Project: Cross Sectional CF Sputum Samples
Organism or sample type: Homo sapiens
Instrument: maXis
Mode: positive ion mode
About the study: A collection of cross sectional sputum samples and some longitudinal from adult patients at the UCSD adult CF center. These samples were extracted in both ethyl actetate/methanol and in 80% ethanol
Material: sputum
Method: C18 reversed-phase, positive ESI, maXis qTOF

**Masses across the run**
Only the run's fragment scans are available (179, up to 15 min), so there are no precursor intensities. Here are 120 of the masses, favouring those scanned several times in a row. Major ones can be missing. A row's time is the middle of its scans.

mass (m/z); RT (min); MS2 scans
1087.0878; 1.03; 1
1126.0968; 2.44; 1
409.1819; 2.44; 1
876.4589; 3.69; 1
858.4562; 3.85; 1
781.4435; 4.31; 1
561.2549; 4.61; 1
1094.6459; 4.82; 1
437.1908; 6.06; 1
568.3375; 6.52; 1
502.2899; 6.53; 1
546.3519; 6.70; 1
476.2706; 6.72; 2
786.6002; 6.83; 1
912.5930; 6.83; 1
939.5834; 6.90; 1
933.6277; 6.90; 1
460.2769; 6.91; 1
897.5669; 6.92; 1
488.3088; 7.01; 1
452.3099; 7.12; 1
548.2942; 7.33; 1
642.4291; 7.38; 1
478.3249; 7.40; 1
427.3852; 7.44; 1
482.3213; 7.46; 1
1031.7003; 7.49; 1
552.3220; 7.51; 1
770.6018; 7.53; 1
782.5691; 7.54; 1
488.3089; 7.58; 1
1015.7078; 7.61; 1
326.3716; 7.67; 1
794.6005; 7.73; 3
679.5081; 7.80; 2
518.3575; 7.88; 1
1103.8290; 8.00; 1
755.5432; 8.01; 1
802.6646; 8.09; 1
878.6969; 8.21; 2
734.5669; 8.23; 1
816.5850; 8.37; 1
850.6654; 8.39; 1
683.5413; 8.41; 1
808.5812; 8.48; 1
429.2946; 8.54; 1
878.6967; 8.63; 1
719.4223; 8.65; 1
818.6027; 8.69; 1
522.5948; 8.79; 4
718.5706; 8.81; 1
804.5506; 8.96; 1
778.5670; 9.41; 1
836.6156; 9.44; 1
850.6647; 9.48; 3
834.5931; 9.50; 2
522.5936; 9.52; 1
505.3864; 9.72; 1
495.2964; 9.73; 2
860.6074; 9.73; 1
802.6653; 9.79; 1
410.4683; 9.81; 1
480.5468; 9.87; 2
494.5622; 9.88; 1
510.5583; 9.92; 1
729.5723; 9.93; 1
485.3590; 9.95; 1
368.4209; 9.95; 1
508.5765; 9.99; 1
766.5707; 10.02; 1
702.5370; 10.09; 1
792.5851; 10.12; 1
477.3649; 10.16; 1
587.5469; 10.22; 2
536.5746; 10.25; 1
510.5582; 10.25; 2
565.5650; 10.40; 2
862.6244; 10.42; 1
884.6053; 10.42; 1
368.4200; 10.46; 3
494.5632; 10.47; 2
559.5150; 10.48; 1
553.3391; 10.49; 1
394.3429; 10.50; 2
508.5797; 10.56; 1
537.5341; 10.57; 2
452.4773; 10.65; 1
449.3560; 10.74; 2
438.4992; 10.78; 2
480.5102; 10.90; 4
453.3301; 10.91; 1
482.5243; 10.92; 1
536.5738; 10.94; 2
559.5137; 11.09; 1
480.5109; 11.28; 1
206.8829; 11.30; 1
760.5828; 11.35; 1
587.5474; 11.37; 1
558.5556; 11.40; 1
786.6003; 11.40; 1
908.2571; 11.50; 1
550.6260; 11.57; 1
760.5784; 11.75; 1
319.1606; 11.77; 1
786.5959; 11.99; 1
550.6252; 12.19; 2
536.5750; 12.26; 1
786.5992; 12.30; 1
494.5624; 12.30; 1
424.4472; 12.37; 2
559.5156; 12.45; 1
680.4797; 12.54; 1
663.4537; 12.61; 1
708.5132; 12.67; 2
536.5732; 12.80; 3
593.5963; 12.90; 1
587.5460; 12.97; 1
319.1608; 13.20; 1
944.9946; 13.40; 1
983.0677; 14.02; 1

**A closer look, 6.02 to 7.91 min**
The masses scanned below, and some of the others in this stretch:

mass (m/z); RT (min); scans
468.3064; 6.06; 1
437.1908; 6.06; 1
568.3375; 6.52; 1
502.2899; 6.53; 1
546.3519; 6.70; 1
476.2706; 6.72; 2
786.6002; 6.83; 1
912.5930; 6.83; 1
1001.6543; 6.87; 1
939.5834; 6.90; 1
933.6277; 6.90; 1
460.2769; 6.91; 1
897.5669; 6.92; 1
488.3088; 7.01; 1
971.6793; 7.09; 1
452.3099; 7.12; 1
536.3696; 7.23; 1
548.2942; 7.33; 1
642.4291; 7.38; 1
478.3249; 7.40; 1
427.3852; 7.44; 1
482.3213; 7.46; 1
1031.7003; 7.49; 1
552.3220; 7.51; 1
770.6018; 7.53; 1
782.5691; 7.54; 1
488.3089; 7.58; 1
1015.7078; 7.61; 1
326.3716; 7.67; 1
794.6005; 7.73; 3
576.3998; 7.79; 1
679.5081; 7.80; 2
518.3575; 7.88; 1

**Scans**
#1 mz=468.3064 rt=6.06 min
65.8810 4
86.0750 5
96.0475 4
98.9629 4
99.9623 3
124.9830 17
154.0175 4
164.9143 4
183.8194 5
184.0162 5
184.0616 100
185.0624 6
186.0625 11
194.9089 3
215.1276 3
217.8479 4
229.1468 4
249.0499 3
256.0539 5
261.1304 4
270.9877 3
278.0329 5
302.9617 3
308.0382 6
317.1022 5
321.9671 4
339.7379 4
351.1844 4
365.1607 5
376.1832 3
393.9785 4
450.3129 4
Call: Best ion formula, uncertain: C22H47NO7P+. This scan alone may not settle the call.
Peak formulas, by exact mass: 184.0162 = C7H7NO3P+

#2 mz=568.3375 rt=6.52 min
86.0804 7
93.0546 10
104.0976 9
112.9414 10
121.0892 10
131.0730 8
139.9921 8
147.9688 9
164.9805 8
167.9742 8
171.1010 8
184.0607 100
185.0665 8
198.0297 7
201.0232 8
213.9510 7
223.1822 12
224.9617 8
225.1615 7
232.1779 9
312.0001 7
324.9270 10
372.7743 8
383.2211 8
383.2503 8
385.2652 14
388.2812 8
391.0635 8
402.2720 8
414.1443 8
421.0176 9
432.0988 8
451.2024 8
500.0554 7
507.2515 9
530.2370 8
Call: Tentatively the lipid LPC 22:6 (C30H50NO7P, [M+H]+). This scan alone may not settle the call.
Peak formulas, by exact mass: 93.0546 = C3H9O3+ | 171.1010 = C9H15O3+ | 225.1615 = C10H26O3P+ | 383.2211 = C17H36O7P+

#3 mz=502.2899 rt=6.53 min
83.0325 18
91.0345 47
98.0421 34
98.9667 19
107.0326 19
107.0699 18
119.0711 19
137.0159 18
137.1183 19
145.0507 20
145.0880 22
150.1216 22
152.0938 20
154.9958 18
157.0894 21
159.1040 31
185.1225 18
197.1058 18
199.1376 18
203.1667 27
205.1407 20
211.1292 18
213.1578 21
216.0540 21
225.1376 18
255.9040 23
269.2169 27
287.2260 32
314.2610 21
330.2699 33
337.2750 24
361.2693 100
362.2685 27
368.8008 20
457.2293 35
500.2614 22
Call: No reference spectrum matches. No formula scored well. Losses from the precursor: C2H8NO4P to 361.2693.

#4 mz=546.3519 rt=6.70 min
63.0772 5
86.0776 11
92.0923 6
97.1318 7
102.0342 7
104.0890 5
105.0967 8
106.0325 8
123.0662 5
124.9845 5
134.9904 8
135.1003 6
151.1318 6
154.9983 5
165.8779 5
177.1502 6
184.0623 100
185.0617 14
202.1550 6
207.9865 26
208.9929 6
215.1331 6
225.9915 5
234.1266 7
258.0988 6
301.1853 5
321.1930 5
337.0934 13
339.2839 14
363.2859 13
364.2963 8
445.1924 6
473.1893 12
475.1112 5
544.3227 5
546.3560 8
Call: Tentatively the lipid LPC 18:0 or its isomer PC O-18:0 (C26H54NO7P, [M+Na]+).
Peak formulas, by exact mass: 102.0342 = C7H4N+ | 123.0662 = C4H11O4+ | 363.2859 = C21H40NaO3+ | 546.3560 = C26H54NNaO7P+ precursor

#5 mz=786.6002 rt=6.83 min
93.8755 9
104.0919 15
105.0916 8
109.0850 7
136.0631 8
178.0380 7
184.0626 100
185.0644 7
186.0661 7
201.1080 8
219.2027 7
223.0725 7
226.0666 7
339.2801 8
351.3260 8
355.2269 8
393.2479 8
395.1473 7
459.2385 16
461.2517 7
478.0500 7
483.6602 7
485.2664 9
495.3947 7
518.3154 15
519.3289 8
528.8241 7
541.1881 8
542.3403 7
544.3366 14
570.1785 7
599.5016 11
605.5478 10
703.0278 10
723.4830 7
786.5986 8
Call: Best ion formula, uncertain: C44H85NO8P+. Some main peaks are unassigned, so the spectrum may be mixed.

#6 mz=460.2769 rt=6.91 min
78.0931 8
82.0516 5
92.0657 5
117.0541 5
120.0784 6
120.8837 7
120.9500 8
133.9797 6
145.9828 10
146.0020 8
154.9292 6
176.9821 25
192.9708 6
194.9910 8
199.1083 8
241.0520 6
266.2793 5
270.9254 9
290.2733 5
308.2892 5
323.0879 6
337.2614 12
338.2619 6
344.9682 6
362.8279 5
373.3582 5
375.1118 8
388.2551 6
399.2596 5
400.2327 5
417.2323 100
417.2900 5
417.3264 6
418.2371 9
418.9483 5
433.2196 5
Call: Best ion formula, uncertain: C21H44NNaO6P+. This scan alone may not settle the call. Some main peaks are unassigned, so the spectrum may be mixed.

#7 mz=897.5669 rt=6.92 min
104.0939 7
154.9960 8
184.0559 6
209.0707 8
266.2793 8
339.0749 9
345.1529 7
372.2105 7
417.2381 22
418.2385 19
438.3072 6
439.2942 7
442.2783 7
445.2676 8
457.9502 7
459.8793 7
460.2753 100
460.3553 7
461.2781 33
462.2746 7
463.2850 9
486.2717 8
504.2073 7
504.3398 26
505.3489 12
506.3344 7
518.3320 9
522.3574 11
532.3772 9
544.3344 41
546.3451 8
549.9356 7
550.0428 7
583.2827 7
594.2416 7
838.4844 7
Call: Best ion formula, uncertain: C42H88N2NaO12P2+. Another ion of the same compound would help confirm this.

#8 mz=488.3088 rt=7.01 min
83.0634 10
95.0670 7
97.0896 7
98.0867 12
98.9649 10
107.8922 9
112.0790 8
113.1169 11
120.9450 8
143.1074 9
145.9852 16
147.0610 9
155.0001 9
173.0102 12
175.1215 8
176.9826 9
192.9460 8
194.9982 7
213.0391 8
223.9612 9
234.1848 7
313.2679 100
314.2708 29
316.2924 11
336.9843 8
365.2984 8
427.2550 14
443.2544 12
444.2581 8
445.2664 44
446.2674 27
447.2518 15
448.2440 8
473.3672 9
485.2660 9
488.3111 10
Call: Best ion formula, uncertain: C23H48NNaO6P+. This spectrum alone may not be enough to confirm it.

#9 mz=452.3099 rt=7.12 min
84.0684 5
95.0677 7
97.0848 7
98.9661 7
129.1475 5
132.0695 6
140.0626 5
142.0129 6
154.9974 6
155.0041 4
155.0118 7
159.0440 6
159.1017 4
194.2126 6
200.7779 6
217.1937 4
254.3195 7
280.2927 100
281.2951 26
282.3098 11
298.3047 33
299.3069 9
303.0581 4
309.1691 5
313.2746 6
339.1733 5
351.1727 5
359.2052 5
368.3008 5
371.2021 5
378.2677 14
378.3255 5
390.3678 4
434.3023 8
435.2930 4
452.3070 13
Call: Best ion formula, uncertain: C22H47NO6P+. This scan alone may not settle the call.

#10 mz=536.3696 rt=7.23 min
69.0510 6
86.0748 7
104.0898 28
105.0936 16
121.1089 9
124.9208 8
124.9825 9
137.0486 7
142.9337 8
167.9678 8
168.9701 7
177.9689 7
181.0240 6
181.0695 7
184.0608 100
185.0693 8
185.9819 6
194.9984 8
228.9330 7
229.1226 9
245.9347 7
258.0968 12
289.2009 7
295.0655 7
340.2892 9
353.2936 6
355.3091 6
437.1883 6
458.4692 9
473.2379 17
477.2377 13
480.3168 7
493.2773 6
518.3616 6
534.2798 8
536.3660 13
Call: Likely formula C27H54NO7P ([M+H]+, ion C27H55NO7P+). Class: Glycerophospholipids. This scan alone may not settle the call.
Peak formulas, by exact mass: 229.1226 = C15H17O2+ | 518.3616 = C27H53NO6P+ loss of H2O | 536.3660 = C27H55NO7P+ precursor

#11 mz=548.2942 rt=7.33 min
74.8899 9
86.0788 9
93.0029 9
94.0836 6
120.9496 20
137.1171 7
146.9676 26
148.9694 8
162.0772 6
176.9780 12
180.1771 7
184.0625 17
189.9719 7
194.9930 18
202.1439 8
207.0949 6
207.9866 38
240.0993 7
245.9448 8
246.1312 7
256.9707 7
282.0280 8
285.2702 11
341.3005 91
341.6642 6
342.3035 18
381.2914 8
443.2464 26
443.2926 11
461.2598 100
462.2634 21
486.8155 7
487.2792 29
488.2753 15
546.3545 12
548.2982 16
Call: Composition C24H48NNaO9P+; not identified further.

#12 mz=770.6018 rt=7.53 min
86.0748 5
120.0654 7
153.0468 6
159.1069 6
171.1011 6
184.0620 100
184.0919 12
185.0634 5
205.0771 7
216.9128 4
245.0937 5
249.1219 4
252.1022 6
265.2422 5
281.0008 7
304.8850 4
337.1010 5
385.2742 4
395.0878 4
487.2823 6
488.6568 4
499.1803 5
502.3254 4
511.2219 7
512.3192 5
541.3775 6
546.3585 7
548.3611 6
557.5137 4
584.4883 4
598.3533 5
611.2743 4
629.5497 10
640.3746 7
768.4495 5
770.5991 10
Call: Best ion formula, uncertain: C44H85NO7P+. This scan alone may not settle the call.

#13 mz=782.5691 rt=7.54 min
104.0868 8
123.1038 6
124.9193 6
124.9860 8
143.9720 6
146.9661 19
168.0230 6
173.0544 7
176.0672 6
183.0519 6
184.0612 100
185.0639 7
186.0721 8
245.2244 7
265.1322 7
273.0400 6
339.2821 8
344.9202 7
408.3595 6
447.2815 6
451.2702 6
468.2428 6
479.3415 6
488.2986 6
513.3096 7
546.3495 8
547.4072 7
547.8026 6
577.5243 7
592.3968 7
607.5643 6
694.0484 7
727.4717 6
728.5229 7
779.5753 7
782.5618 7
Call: Best ion formula, uncertain: C44H81NO8P+. Class: Glycerophospholipids.
Peak formulas, by exact mass: 592.3968 = C30H59NO8P+ | 607.5643 = C39H75O4+ | 728.5229 = C40H75NO8P+ loss of C4H6 | 782.5618 = C44H81NO8P+ precursor

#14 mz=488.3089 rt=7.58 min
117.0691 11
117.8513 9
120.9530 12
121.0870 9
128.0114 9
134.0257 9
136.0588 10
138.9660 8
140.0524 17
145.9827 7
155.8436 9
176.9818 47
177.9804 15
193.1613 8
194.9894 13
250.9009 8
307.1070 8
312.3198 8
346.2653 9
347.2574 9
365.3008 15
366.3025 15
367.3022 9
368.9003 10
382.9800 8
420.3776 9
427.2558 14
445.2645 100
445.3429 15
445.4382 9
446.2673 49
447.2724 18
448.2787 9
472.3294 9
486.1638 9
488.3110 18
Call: Best ion formula, uncertain: C23H48NNaO6P+.

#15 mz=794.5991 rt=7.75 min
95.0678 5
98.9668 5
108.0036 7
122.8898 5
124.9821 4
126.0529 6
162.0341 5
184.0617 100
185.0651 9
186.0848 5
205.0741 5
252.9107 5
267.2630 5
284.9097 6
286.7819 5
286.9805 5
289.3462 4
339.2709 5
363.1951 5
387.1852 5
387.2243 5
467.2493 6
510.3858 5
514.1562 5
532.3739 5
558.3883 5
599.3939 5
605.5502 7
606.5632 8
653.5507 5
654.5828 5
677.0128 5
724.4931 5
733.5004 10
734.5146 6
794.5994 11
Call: Tentatively the lipid PC O-38:5 (C46H84NO7P, [M+H]+). This scan alone may not settle the call.
Peak formulas, by exact mass: 532.3739 = C28H55NO6P+ | 558.3883 = C30H57NO6P+ | 605.5502 = C39H73O4+ | 606.5632 = C42H72NO+ | 654.5828 = C43H76NO3+ | 794.5994 = C46H85NO7P+ precursor

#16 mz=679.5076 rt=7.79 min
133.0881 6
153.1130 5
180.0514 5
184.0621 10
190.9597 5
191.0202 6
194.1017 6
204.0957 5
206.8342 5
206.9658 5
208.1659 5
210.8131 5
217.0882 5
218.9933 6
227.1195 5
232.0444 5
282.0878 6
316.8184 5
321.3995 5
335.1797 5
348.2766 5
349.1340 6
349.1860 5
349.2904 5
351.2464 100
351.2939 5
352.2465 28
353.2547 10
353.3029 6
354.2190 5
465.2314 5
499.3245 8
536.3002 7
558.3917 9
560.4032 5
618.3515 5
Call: Best ion formula, uncertain: C36H73NO8P+. The selected precursor is its M+1 isotope peak.

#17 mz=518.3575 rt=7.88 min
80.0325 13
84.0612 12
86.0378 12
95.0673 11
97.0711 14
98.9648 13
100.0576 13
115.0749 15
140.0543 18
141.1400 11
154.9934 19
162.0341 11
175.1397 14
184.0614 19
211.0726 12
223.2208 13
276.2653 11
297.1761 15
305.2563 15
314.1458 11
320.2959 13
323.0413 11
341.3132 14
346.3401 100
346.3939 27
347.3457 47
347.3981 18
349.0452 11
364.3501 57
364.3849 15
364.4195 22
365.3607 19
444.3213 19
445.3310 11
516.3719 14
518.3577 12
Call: Best ion formula, uncertain: C27H53NO6P+. This scan alone may not settle the call.

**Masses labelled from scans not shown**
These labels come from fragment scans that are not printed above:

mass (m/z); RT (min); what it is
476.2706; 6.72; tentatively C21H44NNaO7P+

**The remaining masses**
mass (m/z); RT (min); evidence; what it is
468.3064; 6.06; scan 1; tentatively C22H47NO7P+
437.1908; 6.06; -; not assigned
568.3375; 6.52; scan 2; tentatively LPC 22:6, C30H50NO7P [M+H]+
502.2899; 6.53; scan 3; not assigned
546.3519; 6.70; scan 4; tentatively LPC 18:0 or its isomer PC O-18:0, C26H54NO7P [M+Na]+
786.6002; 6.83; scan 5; tentatively C44H85NO8P+ (the spectrum may be mixed)
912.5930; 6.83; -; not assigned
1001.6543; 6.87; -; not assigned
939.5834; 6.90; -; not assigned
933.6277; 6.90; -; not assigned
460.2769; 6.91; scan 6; tentatively C21H44NNaO6P+ (the spectrum may be mixed)
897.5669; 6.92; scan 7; tentatively C42H88N2NaO12P2+
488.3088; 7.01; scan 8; tentatively C23H48NNaO6P+
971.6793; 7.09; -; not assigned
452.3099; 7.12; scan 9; tentatively C22H47NO6P+
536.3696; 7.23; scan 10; probably C27H54NO7P [M+H]+
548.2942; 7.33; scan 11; probably C24H48NNaO9P+
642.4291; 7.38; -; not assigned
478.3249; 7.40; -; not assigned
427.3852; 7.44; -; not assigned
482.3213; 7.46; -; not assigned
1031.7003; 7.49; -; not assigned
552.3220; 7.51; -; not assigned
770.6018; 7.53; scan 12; tentatively C44H85NO7P+
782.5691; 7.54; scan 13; tentatively C44H81NO8P+
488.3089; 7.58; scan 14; tentatively C23H48NNaO6P+
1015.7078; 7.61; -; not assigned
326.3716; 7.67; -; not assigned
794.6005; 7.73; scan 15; tentatively PC O-38:5, C46H84NO7P [M+H]+
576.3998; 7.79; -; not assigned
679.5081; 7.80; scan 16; perhaps an isotope peak of C36H73NO8P+
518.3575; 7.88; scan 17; tentatively C27H53NO6P+